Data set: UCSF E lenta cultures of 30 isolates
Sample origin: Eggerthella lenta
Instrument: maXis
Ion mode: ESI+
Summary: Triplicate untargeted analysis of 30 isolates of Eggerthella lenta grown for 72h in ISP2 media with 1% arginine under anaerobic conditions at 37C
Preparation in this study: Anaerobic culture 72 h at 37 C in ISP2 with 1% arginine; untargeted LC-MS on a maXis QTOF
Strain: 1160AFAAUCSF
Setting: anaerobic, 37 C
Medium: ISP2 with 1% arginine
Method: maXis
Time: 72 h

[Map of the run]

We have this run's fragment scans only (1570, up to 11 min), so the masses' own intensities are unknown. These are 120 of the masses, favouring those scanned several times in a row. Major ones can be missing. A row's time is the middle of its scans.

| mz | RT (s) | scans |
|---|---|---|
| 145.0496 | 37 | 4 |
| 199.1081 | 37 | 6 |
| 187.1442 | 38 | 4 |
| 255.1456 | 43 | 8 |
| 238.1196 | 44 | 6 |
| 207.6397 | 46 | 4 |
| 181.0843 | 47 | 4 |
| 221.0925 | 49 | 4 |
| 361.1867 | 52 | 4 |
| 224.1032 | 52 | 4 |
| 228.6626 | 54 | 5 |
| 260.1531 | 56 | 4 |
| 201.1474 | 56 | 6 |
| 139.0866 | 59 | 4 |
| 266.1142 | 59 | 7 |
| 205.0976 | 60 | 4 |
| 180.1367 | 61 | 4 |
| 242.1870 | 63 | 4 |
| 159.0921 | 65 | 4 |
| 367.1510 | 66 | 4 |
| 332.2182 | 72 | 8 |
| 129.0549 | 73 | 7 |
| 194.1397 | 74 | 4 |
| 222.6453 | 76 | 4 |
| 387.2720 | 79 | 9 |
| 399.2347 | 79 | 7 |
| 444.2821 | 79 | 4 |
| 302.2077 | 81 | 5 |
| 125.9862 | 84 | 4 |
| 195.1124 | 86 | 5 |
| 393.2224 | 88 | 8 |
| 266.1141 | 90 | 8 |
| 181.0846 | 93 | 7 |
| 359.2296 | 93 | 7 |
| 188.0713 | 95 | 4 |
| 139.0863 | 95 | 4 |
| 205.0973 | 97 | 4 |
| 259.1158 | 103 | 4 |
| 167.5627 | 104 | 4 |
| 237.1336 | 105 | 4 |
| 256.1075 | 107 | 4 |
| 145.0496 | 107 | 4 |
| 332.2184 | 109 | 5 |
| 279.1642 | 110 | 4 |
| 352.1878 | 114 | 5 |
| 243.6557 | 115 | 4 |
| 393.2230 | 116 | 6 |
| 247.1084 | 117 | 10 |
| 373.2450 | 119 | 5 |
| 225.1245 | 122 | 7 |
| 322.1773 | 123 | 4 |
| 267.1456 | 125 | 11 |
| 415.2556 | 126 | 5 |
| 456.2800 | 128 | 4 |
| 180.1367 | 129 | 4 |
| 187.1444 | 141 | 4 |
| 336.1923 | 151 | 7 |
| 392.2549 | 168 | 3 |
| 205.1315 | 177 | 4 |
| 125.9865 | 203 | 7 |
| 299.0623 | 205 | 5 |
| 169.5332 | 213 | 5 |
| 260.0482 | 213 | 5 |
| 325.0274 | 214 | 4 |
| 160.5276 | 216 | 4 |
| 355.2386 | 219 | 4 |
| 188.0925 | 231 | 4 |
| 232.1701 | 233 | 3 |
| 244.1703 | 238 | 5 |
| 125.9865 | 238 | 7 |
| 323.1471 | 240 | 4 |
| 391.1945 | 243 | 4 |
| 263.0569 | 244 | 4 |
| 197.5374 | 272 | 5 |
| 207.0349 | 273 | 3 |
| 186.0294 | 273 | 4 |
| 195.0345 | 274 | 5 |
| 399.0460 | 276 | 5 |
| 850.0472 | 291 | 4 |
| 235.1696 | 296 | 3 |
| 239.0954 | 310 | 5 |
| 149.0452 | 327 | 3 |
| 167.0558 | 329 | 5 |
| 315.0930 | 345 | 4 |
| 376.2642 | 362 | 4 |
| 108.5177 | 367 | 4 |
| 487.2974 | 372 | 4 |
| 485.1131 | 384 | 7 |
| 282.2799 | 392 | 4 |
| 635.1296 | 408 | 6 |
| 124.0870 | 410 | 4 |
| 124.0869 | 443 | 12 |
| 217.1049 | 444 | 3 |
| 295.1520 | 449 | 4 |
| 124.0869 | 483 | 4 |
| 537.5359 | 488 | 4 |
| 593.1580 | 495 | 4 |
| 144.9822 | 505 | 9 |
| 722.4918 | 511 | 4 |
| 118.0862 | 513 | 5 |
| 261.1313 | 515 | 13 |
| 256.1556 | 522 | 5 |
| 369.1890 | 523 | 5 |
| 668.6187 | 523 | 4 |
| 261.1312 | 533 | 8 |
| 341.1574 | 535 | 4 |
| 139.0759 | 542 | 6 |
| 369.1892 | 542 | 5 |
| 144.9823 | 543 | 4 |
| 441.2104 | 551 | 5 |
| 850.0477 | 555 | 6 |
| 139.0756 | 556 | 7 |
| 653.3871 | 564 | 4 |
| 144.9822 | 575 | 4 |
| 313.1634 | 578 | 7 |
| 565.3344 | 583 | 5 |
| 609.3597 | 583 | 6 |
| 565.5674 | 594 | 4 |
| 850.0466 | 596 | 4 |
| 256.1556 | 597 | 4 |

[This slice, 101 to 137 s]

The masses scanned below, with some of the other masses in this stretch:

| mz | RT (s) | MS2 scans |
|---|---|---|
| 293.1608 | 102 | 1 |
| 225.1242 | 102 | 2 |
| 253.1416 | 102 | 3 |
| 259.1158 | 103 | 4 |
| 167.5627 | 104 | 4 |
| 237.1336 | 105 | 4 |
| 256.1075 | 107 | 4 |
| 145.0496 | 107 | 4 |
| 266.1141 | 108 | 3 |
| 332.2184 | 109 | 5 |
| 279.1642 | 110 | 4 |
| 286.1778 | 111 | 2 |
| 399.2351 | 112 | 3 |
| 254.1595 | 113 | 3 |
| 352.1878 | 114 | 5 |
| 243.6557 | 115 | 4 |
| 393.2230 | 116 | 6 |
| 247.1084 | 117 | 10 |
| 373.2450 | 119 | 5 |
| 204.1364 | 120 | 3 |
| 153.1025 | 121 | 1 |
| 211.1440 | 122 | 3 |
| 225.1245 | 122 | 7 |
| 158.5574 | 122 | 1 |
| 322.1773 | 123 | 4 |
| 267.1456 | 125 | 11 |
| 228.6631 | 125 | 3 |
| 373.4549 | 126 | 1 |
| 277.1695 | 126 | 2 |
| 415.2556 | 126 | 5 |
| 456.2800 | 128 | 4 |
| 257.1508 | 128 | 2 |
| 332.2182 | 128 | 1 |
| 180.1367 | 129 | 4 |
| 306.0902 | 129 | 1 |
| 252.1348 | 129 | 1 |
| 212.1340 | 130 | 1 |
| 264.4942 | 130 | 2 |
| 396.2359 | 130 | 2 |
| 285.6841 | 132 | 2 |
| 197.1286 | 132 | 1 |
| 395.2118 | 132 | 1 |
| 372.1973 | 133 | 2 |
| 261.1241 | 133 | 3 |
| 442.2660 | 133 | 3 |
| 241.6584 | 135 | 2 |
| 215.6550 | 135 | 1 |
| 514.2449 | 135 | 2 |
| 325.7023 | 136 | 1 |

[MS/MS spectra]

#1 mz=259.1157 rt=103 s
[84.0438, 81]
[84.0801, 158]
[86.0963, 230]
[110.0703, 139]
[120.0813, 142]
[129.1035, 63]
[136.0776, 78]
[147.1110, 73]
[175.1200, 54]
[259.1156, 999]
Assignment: Fragments with one fitting formula: 120.0813 C8H10N+, 86.0963 C5H12N+, 84.0801 C5H10N+, 84.0438 C4H6NO+. Possible markers: 120.0813 (phenylalanine immonium), 86.0963 (leucine or isoleucine immonium), 84.0801 (lysine or pipecolate immonium).

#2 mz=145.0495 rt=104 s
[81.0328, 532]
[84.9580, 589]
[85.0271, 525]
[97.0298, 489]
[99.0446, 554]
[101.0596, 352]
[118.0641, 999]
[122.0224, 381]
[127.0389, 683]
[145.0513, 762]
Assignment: Precursor loses H2O to 127.0389, CH2O2 to 99.0446, C2H4O2 to 85.0271, CH2O2 + H2O to 81.0328. Fragments with one fitting formula: 99.0446 C5H7O2+.

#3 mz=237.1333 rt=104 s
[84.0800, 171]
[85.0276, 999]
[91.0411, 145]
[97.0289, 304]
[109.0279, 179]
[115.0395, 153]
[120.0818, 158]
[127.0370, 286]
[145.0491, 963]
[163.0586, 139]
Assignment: Fragments with one fitting formula: 84.0800 C5H10N+. Possible markers: 84.0800 (lysine or pipecolate immonium).

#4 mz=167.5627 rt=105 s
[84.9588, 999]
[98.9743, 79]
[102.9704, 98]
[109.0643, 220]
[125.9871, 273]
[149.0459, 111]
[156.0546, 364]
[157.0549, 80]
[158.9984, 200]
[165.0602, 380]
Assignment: No confident match or formula.

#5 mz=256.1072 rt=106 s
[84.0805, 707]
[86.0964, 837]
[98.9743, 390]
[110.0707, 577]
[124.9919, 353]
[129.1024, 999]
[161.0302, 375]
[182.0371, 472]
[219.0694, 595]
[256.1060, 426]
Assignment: Ion formula probably C14H14N3O2+. Possibly formed in the source.

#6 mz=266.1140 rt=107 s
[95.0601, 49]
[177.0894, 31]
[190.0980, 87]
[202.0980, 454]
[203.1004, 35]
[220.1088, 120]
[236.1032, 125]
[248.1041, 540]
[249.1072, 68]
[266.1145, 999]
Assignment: Ion C12H16N3O4+, likely [M+H]+ of C12H15N3O4; structure open.
Peaks:
  95.0601 C5H7N2+ (C7H9NO4 lost)
  190.0980 C10H12N3O+ (C2H4O3 lost)
  202.0980 C11H12N3O+ (CH2O2 + H2O lost)
  220.1088 C11H14N3O2+ (CH2O2 lost)
  236.1032 C11H14N3O3+ (CH2O lost)
  248.1041 C12H14N3O3+ (H2O lost)
  266.1145 C12H16N3O4+ precursor

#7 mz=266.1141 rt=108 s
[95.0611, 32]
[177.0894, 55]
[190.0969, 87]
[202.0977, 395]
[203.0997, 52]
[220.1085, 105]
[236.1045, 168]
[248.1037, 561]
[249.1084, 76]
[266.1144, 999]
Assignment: Ion C12H16N3O4+, likely [M+H]+ of C12H15N3O4; structure open.
Peaks:
  95.0611 C5H7N2+ (C7H9NO4 lost)
  190.0969 C10H12N3O+ (C2H4O3 lost)
  202.0977 C11H12N3O+ (CH2O2 + H2O lost)
  220.1085 C11H14N3O2+ (CH2O2 lost)
  236.1045 C11H14N3O3+ (CH2O lost)
  248.1037 C12H14N3O3+ (H2O lost)
  266.1144 C12H16N3O4+ precursor

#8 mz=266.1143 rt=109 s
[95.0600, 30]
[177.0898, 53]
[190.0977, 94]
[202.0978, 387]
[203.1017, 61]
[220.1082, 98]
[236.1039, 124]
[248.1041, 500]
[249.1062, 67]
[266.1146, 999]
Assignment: Ion C12H16N3O4+, likely [M+H]+ of C12H15N3O4; structure open.
Peaks:
  95.0600 C5H7N2+ (C7H9NO4 lost)
  177.0898 C9H11N3O+•
  190.0977 C10H12N3O+ (C2H4O3 lost)
  202.0978 C11H12N3O+ (CH2O2 + H2O lost)
  220.1082 C11H14N3O2+ (CH2O2 lost)
  236.1039 C11H14N3O3+ (CH2O lost)
  248.1041 C12H14N3O3+ (H2O lost)
  266.1146 C12H16N3O4+ precursor

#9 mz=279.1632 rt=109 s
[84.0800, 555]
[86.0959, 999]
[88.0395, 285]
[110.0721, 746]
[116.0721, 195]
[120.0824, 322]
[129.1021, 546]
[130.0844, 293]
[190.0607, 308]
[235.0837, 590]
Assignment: Fragments with one fitting formula: 86.0959 C5H12N+, 84.0800 C5H10N+. Possible markers: 86.0959 (leucine or isoleucine immonium), 84.0800 (lysine or pipecolate immonium).

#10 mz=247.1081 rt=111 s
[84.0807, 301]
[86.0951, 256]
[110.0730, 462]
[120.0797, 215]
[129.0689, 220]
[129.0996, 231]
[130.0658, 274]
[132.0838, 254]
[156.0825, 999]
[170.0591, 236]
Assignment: The ion is C13H15N2O3+.

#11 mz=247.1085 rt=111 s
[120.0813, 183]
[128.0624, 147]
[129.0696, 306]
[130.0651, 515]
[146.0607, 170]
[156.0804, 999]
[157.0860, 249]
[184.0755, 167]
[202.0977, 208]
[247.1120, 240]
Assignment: Ion C13H15N2O3+, likely [M+H]+ of C13H14N2O3; structure open.
Peaks:
  120.0813 C8H10N+ (C5H5NO3 lost)
  128.0624 C10H8+•
  129.0696 C10H9+ (C3H6N2O3 lost)
  130.0651 C9H8N+ (C4H7NO3 lost)
  146.0607 C9H8NO+ (C4H7NO2 lost)
  156.0804 C11H10N+ (C2H5NO3 lost)
  184.0755 C12H10NO+ (CH5NO2 lost)
Possible structures for C13H14N2O3 [M+H]+ (probability):
  O=CNC(CCc1c[nH]c2ccccc12)C(=O)O (in silico) 0.12
  O=C(O)C1Cc2c([nH]c3ccccc23)C(CO)N1 0.09
  3-(1,2-dihydroquinolin-4-yl)-2-formamidopropanoic acid, O=CNC(CC1=CCNc2ccccc21)C(=O)O 0.04
  NC1CCc2cccc3c2N(C1=O)C(C(=O)O)C3 0.04
  none of these 0.71

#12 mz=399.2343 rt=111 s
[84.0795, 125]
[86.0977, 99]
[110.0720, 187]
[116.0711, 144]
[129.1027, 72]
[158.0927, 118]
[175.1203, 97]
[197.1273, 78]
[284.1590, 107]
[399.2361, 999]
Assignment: [M+H]+ of C17H30N6O5; a weak lead is Pyroglutamylisoleucylarginine, CCC(C)C(NC(=O)C1CCC(=O)N1)C(=O)NC(CCCN=C(N)N)C(=O)O or something close to it. This scan alone may not settle the call.
Peaks:
  110.0720 C5H8N3+
  116.0711 C5H10NO2+
  129.1027 C6H13N2O+
  158.0927 C6H12N3O2+
  197.1273 C8H15N5O+•
  284.1590 C11H20N6O3+•
  399.2361 C17H31N6O5+ precursor
Possible structures for C17H30N6O5 [M+H]+ (probability):
  Pyroglutamylisoleucylarginine, CCC(C)C(NC(=O)C1CCC(=O)N1)C(=O)NC(CCCN=C(N)N)C(=O)O 0.11
  CC(C)CC(NC(=O)C1CCC(=O)N1)C(=O)NC(CCCN=C(N)N)C(=O)O 0.08
  none of these 0.81

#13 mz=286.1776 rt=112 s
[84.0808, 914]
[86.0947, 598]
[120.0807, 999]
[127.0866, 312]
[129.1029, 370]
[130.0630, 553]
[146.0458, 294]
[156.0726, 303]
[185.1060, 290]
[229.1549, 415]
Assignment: Ion C13H24N3O4+, likely [M+H]+ of C13H23N3O4; structure open. This scan alone may not settle the call.
Peaks:
  84.0808 C5H10N+
  120.0807 C8H10N+ (C5H14N2O4 lost)
  127.0866 C6H11N2O+ (C7H13NO3 lost)
  129.1029 C6H13N2O+ (C7H11NO3 lost)
  146.0458 C5H8NO4+ (C8H16N2 lost)
  229.1549 C11H21N2O3+ (C2H3NO lost)

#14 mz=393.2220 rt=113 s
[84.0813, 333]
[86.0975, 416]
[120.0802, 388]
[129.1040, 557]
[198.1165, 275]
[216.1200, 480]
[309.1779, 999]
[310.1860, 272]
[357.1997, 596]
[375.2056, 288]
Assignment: Precursor loses 2 H2O to 357.1997. Fragments with one fitting formula: 120.0802 C8H10N+, 86.0975 C5H12N+, 84.0813 C5H10N+. Possible markers: 120.0802 (phenylalanine immonium), 86.0975 (leucine or isoleucine immonium), 84.0813 (lysine or pipecolate immonium).

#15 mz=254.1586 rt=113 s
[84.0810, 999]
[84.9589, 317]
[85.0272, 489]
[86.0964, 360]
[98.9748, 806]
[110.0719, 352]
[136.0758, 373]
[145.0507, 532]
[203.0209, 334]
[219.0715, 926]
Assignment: Ion formula probably C10H24NO6+. This scan alone may not settle the call. Some main peaks are unassigned, so the spectrum may be mixed.

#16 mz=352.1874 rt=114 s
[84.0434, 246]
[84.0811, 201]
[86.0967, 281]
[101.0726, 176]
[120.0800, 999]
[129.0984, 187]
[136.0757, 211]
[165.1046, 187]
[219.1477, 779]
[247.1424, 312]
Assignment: Ion formula probably C17H26N3O5+.
Peaks:
  84.0811 C5H10N+
  86.0967 C5H12N+
  120.0800 C8H10N+
  136.0757 C8H10NO+
Possible structures for C17H25N3O5 [M+H]+ (probability):
  Phe-Val-Ser, CC(C)C(NC(=O)C(N)Cc1ccccc1)C(=O)NC(CO)C(=O)O 0.18
  Val-Phe-Ser, CC(C)C(N)C(=O)NC(Cc1ccccc1)C(=O)NC(CO)C(=O)O 0.04
  Phe-Ser-Val, CC(C)C(NC(=O)C(CO)NC(=O)C(N)Cc1ccccc1)C(=O)O 0.04
  none of these 0.74

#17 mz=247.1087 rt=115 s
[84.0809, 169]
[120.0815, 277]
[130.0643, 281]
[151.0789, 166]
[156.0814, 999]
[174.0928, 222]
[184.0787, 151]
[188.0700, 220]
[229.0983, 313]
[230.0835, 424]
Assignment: The ion is C13H15N2O3+.
Peaks:
  84.0809 C5H10N+ (C8H5NO3 lost)
  120.0815 C8H10N+ (C5H5NO3 lost)
  156.0814 C11H10N+ (C2H5NO3 lost)
  174.0928 C11H12NO+ (C2H3NO2 lost)
  188.0700 C11H10NO2+ (C2H5NO lost)
  229.0983 C13H13N2O2+ (H2O lost)

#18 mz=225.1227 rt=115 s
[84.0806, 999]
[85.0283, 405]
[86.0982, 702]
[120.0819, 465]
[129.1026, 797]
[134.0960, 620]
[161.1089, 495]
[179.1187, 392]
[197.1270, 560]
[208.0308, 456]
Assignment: Ion formula probably C11H17N2O3+. This scan alone may not settle the call.

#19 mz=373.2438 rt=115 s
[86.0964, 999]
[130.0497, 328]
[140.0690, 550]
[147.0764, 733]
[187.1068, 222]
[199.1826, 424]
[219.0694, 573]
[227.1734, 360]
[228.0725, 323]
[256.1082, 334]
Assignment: Ion formula probably C17H33N4O5+. This scan alone may not settle the call.
Peaks:
  86.0964 C5H12N+
  130.0497 C5H8NO3+
  140.0690 C5H8N4O+•
  147.0764 C5H11N2O3+
Possible structures for C17H32N4O5 [M+H]+ (probability):
  Ile-Ile-Gln, CCC(C)C(N)C(=O)NC(C(=O)NC(CCC(N)=O)C(=O)O)C(C)CC 0.13
  Leu-Leu-Gln, CC(C)CC(N)C(=O)NC(CC(C)C)C(=O)NC(CCC(N)=O)C(=O)O 0.06
  Leu-Ile-Gln, CCC(C)C(NC(=O)C(N)CC(C)C)C(=O)NC(CCC(N)=O)C(=O)O 0.06
  Ile-Leu-Gln, CCC(C)C(N)C(=O)NC(CC(C)C)C(=O)NC(CCC(N)=O)C(=O)O 0.05
  none of these 0.70

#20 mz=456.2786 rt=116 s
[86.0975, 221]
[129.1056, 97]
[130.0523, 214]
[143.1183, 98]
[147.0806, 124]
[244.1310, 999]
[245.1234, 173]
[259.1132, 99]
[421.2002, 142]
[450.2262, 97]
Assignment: Fragments with one fitting formula: 86.0975 C5H12N+. Possible markers: 86.0975 (leucine or isoleucine immonium).

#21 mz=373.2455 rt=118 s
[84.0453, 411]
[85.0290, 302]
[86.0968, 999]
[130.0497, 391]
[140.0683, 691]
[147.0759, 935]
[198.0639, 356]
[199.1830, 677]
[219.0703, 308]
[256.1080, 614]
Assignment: Ion C17H33N4O5+, likely [M+H]+ of C17H32N4O5; structure open.
Peaks:
  84.0453 C4H6NO+
  85.0290 C4H5O2+
  86.0968 C5H12N+
  130.0497 C5H8NO3+
  147.0759 C5H11N2O3+
  198.0639 C8H10N2O4+•

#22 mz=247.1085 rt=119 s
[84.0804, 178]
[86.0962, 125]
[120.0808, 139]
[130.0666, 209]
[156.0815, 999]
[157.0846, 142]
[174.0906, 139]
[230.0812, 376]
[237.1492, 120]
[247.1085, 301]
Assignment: The ion is C13H15N2O3+.
Peaks:
  84.0804 C5H10N+ (C8H5NO3 lost)
  120.0808 C8H10N+ (C5H5NO3 lost)
  156.0815 C11H10N+ (C2H5NO3 lost)
  174.0906 C11H12NO+ (C2H3NO2 lost)
  230.0812 C13H12NO3+ (NH3 lost)
  247.1085 C13H15N2O3+ precursor

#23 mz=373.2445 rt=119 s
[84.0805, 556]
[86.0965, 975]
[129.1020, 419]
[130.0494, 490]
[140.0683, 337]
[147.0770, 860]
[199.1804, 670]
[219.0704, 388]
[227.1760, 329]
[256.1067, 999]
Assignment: Ion C17H33N4O5+, likely [M+H]+ of C17H32N4O5; structure open.
Peaks:
  84.0805 C5H10N+
  86.0965 C5H12N+
  129.1020 C6H13N2O+
  130.0494 C5H8NO3+
  147.0770 C5H11N2O3+
  199.1804 C11H23N2O+ (C6H10N2O4 lost)
  227.1760 C12H23N2O2+ (C5H10N2O3 lost)
  256.1067 C11H16N2O5+•

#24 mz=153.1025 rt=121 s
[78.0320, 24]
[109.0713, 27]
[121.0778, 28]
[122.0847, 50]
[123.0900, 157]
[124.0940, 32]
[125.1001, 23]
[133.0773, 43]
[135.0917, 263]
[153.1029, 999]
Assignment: The ion is C8H13N2O+.
Peaks:
  122.0847 C7H10N2+•
  135.0917 C8H11N2+ (H2O lost)
  153.1029 C8H13N2O+ precursor
Possible structures for C8H12N2O [M+H]+ (probability):
  CCc1cncc(CCO)n1 (in silico) 0.08
  CCc1cnc(CCO)cn1 (in silico) 0.06
  Cc1cnc(CCO)c(C)n1 (in silico) 0.04
  none of these 0.82

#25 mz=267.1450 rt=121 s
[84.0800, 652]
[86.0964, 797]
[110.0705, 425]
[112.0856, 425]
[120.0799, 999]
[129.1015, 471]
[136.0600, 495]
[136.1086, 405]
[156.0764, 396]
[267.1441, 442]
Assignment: Ion formula probably C12H19N4O3+. This scan alone may not settle the call.
Peaks:
  84.0800 C5H10N+ (C7H9N3O3 lost)
  86.0964 C5H12N+ (C7H7N3O3 lost)
  110.0705 C5H8N3+ (C7H11NO3 lost)
  129.1015 C6H13N2O+ (C6H6N2O2 lost)
  136.1086 C4H14N3O2+ (C8H5NO lost)
  156.0764 C6H10N3O2+ (C6H9NO lost)
  267.1441 C12H19N4O3+ precursor

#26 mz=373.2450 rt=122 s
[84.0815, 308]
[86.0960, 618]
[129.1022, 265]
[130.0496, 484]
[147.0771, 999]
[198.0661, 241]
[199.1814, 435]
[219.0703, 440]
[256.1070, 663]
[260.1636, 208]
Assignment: Ion C17H33N4O5+, likely [M+H]+ of C17H32N4O5; structure open.
Peaks:
  84.0815 C5H10N+
  86.0960 C5H12N+
  129.1022 C6H13N2O+
  130.0496 C5H8NO3+
  147.0771 C5H11N2O3+
  198.0661 C11H8N3O+
  199.1814 C11H23N2O+ (C6H10N2O4 lost)
  256.1070 C11H16N2O5+•

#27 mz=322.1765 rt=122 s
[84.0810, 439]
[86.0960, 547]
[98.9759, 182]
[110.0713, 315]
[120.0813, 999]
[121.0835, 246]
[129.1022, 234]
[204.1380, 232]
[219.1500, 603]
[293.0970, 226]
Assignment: Ion C16H24N3O4+, likely [M+H]+ of C16H23N3O4; structure open. Class: Carboxylic acids and derivatives.
Peaks:
  84.0810 C5H10N+
  86.0960 C5H12N+
  110.0713 C5H8N3+
  120.0813 C8H10N+
  129.1022 C6H13N2O+ (C10H11NO3 lost)
  204.1380 C13H18NO+ (C3H6N2O3 lost)
  219.1500 C13H19N2O+ (C3H5NO3 lost)

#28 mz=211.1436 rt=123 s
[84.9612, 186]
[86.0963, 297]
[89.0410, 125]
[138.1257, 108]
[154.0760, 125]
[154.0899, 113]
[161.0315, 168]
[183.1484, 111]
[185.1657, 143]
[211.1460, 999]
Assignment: Ion formula probably C11H19N2O2+. This scan alone may not settle the call.

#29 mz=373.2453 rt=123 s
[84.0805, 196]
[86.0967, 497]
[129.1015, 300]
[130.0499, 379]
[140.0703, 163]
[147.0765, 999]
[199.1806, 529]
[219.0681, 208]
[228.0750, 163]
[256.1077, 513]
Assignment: Ion C17H33N4O5+, likely [M+H]+ of C17H32N4O5; structure open.
Peaks:
  84.0805 C5H10N+
  86.0967 C5H12N+
  129.1015 C6H13N2O+
  130.0499 C5H8NO3+
  140.0703 C7H10NO2+
  147.0765 C5H11N2O3+
  199.1806 C11H23N2O+ (C6H10N2O4 lost)
  228.0750 C9H12N2O5+•

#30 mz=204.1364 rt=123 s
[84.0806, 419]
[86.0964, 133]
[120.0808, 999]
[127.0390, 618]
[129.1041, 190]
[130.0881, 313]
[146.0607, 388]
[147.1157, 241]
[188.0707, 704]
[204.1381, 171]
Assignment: Precursor loses C2H5NO2 to 129.1041. Fragments with one fitting formula: 120.0808 C8H10N+, 86.0964 C5H12N+, 84.0806 C5H10N+. Possible markers: 120.0808 (phenylalanine immonium), 84.0806 (lysine or pipecolate immonium).

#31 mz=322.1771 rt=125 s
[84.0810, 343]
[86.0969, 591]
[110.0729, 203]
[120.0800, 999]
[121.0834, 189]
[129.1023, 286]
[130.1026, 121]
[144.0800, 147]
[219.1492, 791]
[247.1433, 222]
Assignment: Ion C16H24N3O4+, likely [M+H]+ of C16H23N3O4; structure open.
Peaks:
  84.0810 C5H10N+
  86.0969 C5H12N+
  120.0800 C8H10N+
  129.1023 C6H13N2O+ (C10H11NO3 lost)
  219.1492 C13H19N2O+ (C3H5NO3 lost)
  247.1433 C14H19N2O2+ (C2H5NO2 lost)
Possible structures for C16H23N3O4 [M+H]+ (probability):
  Phe-Val-Gly, CC(C)C(NC(=O)C(N)Cc1ccccc1)C(=O)NCC(=O)O 0.17
  Val-Phe-Gly, CC(C)C(N)C(=O)NC(Cc1ccccc1)C(=O)NCC(=O)O 0.08
  Phe-Gly-Val, CC(C)C(NC(=O)CNC(=O)C(N)Cc1ccccc1)C(=O)O 0.04
  none of these 0.71

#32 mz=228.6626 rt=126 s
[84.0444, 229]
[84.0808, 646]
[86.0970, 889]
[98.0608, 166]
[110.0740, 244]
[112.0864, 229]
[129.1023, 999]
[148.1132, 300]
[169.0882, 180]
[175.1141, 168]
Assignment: Not annotated.

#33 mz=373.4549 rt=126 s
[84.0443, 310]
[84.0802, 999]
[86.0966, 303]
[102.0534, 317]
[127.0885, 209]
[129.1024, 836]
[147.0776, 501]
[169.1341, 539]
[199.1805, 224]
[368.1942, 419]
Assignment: Fragments with one fitting formula: 86.0966 C5H12N+, 84.0802 C5H10N+, 84.0443 C4H6NO+. Possible markers: 86.0966 (leucine or isoleucine immonium), 84.0802 (lysine or pipecolate immonium), 84.0443 (glutamate or glutamine fragment).

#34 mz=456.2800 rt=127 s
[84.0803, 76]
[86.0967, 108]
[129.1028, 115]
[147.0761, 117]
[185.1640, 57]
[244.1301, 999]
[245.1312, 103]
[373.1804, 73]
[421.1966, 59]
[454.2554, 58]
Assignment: Ion C21H38N5O6+, likely [M+H]+ of C21H37N5O6; structure open.
Peaks:
  84.0803 C5H10N+
  86.0967 C5H12N+
  129.1028 C6H13N2O+
  147.0761 C5H11N2O3+
  244.1301 C10H18N3O4+

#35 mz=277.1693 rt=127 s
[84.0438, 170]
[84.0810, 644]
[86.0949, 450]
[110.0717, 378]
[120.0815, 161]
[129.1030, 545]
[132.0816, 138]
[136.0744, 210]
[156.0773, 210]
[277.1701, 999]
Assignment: Fragments with one fitting formula: 132.0816 C9H10N+, 129.1030 C6H13N2O+, 120.0815 C8H10N+, 84.0810 C5H10N+, 84.0438 C4H6NO+. Possible markers: 120.0815 (phenylalanine immonium), 84.0810 (lysine or pipecolate immonium), 84.0438 (glutamate or glutamine fragment).

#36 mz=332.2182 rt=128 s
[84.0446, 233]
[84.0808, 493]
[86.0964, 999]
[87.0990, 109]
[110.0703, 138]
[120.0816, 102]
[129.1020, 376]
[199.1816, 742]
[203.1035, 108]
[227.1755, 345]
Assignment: Ion C15H30N3O5+, likely [M+H]+ of C15H29N3O5; structure open.
Peaks:
  84.0446 C4H6NO+
  84.0808 C5H10N+
  86.0964 C5H12N+
  120.0816 C8H10N+
  129.1020 C6H13N2O+
  199.1816 C11H23N2O+ (C4H7NO4 lost)
  203.1035 C8H15N2O4+ (C7H15NO lost)
  227.1755 C12H23N2O2+ (C3H7NO3 lost)

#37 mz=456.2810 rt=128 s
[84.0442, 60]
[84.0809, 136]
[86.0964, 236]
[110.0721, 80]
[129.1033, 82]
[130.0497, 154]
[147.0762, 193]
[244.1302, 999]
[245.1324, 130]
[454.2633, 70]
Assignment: Ion C21H38N5O6+, likely [M+H]+ of C21H37N5O6; structure open.
Peaks:
  84.0442 C4H6NO+
  84.0809 C5H10N+
  86.0964 C5H12N+
  110.0721 C5H8N3+
  129.1033 C6H13N2O+
  130.0497 C5H8NO3+
  147.0762 C5H11N2O3+
  244.1302 C10H18N3O4+

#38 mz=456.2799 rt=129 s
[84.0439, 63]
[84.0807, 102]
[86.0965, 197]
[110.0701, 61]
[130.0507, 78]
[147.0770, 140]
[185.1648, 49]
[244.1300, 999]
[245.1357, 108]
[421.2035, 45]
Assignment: Ion C21H38N5O6+, likely [M+H]+ of C21H37N5O6; structure open.
Peaks:
  84.0439 C4H6NO+
  84.0807 C5H10N+
  86.0965 C5H12N+
  130.0507 C5H8NO3+
  147.0770 C5H11N2O3+
  185.1648 C10H21N2O+
  244.1300 C10H18N3O4+

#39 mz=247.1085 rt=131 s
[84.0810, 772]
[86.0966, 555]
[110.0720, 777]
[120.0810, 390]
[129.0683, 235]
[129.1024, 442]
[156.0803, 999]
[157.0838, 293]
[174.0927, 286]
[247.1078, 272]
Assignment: The ion is C13H15N2O3+.
Peaks:
  84.0810 C5H10N+ (C8H5NO3 lost)
  120.0810 C8H10N+ (C5H5NO3 lost)
  156.0803 C11H10N+ (C2H5NO3 lost)
  174.0927 C11H12NO+ (C2H3NO2 lost)
  247.1078 C13H15N2O3+ precursor

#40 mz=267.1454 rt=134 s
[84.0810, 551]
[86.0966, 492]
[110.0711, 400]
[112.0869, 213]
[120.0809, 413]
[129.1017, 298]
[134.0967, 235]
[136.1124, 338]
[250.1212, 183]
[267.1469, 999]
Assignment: Ion formula probably C12H19N4O3+.
Peaks:
  84.0810 C5H10N+ (C7H9N3O3 lost)
  86.0966 C5H12N+ (C7H7N3O3 lost)
  110.0711 C5H8N3+ (C7H11NO3 lost)
  112.0869 C5H10N3+ (C7H9NO3 lost)
  120.0809 C8H10N+ (C4H9N3O3 lost)
  129.1017 C6H13N2O+ (C6H6N2O2 lost)
  134.0967 C9H12N+ (C3H7N3O3 lost)
  136.1124 C9H14N+ (C3H5N3O3 lost)
  267.1469 C12H19N4O3+ precursor

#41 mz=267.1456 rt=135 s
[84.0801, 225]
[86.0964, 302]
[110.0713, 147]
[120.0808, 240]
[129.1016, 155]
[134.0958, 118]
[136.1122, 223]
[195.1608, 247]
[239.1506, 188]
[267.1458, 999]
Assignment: Ion formula probably C12H19N4O3+.
Peaks:
  84.0801 C5H10N+ (C7H9N3O3 lost)
  86.0964 C5H12N+ (C7H7N3O3 lost)
  110.0713 C5H8N3+ (C7H11NO3 lost)
  120.0808 C8H10N+ (C4H9N3O3 lost)
  129.1016 C6H13N2O+ (C6H6N2O2 lost)
  134.0958 C9H12N+ (C3H7N3O3 lost)
  136.1122 C9H14N+ (C3H5N3O3 lost)
  195.1608 C10H19N4+ (C2O3 lost)
  239.1506 C11H19N4O2+ (CO lost)
  267.1458 C12H19N4O3+ precursor

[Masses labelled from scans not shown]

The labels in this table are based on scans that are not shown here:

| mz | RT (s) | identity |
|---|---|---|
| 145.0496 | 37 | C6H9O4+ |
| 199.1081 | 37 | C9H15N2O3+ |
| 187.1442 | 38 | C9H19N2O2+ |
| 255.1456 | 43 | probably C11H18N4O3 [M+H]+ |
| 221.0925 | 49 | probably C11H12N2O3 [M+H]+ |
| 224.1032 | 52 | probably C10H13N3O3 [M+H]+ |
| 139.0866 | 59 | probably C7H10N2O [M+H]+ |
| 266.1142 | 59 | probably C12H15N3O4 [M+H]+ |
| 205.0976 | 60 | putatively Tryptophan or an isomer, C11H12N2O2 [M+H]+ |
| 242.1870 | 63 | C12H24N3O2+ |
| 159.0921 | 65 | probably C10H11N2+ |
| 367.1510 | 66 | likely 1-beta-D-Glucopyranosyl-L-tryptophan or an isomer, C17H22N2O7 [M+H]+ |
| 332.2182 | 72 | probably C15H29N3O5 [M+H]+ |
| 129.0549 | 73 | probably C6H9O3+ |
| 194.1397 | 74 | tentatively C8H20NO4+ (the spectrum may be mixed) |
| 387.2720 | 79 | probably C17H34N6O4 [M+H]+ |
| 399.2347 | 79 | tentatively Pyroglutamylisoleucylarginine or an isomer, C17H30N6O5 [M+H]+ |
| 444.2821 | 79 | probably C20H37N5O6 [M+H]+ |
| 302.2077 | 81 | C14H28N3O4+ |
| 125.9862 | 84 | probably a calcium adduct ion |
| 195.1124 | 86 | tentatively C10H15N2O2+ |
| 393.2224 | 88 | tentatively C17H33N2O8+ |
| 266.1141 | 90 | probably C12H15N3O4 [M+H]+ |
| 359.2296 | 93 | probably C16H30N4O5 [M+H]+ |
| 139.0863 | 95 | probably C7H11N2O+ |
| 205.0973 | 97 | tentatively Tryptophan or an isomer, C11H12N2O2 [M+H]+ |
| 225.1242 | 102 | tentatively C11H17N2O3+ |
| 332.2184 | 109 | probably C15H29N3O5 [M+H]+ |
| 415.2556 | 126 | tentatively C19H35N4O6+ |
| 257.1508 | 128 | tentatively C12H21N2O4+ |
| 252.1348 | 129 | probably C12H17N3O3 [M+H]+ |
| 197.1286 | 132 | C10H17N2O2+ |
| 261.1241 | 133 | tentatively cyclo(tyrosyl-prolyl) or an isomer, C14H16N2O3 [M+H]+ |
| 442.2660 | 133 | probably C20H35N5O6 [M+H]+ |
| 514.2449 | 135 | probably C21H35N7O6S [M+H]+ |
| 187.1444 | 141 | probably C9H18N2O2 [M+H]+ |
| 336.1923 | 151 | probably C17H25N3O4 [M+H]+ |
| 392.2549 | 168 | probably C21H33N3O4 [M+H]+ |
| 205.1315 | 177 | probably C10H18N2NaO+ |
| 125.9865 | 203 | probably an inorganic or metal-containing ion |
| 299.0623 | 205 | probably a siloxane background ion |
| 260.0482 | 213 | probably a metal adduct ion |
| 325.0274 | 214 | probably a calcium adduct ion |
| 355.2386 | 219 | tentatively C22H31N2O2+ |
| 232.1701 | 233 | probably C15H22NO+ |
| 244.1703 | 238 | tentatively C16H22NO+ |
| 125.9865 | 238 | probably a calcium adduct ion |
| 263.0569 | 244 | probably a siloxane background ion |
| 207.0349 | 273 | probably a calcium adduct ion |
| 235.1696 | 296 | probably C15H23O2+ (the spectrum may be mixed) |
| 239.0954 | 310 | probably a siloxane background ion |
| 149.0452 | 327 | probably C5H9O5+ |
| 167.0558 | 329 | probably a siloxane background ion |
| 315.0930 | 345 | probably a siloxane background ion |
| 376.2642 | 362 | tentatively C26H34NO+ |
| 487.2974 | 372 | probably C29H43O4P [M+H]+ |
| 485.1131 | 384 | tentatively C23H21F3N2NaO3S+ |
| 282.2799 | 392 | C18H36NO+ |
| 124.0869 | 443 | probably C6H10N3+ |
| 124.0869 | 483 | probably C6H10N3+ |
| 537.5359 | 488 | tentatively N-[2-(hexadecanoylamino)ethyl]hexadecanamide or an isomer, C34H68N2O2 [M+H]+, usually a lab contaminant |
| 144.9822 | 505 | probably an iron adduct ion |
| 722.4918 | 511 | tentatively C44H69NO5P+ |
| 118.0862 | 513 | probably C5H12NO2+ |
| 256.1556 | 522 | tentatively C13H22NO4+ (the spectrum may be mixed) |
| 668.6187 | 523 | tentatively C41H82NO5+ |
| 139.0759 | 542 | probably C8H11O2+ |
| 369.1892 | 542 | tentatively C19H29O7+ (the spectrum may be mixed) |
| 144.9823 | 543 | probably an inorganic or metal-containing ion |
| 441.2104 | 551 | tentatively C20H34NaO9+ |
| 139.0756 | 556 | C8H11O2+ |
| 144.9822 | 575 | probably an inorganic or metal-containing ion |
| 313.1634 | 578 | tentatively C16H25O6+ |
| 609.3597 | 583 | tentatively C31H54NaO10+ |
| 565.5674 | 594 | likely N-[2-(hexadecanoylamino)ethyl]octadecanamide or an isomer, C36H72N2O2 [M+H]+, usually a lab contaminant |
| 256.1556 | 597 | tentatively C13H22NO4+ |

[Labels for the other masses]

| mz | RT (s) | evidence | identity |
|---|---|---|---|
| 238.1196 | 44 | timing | probably [M+H-NH3]+ of the molecule that gives 255.1456 (C11H18N4O3) |
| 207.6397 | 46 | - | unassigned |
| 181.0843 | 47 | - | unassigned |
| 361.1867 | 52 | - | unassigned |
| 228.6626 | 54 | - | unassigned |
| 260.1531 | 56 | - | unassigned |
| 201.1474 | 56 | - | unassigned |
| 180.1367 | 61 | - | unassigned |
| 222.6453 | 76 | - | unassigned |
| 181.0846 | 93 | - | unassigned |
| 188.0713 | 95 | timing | probably [M+H-NH3]+ of the molecule that gives 205.0973 (tentatively Tryptophan or an isomer) |
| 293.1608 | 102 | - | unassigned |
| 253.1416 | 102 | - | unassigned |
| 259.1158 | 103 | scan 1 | unassigned |
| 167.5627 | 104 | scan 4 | unassigned |
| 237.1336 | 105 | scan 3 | unassigned |
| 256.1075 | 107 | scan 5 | tentatively C14H14N3O2+ |
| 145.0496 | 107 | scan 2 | unassigned |
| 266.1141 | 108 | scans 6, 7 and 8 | probably C12H15N3O4 [M+H]+ |
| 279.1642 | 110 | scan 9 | unassigned |
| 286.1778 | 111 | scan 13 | probably C13H23N3O4 [M+H]+ |
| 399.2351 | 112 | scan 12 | tentatively Pyroglutamylisoleucylarginine or an isomer, C17H30N6O5 [M+H]+ |
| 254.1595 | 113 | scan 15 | tentatively C10H24NO6+ (the spectrum may be mixed) |
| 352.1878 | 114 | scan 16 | tentatively C17H26N3O5+ |
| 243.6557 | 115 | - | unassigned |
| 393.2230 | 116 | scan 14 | unassigned |
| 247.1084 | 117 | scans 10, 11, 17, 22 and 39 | probably C13H14N2O3 [M+H]+ |
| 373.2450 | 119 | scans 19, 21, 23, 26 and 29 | probably C17H32N4O5 [M+H]+ |
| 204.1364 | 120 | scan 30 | unassigned |
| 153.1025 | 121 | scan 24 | C8H13N2O+ |
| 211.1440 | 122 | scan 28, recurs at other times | tentatively C11H19N2O2+ (perhaps background, or a peak's tail) |
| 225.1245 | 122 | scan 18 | tentatively C11H17N2O3+ |
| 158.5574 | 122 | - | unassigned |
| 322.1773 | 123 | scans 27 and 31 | probably C16H23N3O4 [M+H]+ |
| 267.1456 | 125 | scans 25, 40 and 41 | tentatively C12H19N4O3+ |
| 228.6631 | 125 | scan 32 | unassigned |
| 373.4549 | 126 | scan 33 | unassigned |
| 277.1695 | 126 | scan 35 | unassigned |
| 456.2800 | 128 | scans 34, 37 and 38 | probably C21H37N5O6 [M+H]+ |
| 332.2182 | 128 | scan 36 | probably C15H29N3O5 [M+H]+ |
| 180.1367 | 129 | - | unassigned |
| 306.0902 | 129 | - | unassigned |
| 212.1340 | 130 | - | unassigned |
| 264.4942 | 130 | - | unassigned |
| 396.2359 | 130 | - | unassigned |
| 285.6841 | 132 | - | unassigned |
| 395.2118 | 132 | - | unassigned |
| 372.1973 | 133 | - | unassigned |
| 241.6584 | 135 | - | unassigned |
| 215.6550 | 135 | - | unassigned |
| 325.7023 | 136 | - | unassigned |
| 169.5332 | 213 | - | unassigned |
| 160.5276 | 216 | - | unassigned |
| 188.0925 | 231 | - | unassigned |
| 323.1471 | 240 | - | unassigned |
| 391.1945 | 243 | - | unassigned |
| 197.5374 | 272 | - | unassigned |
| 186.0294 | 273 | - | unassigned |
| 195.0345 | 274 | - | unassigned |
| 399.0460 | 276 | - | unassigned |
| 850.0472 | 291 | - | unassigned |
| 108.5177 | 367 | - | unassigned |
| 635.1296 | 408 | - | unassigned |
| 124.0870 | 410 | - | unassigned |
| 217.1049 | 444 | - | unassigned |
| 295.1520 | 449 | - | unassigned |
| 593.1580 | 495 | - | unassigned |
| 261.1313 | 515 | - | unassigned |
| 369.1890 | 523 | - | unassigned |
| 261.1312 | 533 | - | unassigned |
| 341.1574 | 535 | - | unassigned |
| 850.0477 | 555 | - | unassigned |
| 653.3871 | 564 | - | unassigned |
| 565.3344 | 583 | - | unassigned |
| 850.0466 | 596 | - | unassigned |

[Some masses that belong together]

- At 43 s, 2 masses probably come from one molecule, C11H18N4O3: 255.1456 [M+H]+ and 238.1196 [M+H-NH3]+.
- At 97 s, 2 masses probably come from one molecule, tentatively Tryptophan or an isomer (C11H12N2O2): 205.0973 [M+H]+ and 188.0713 [M+H-NH3]+.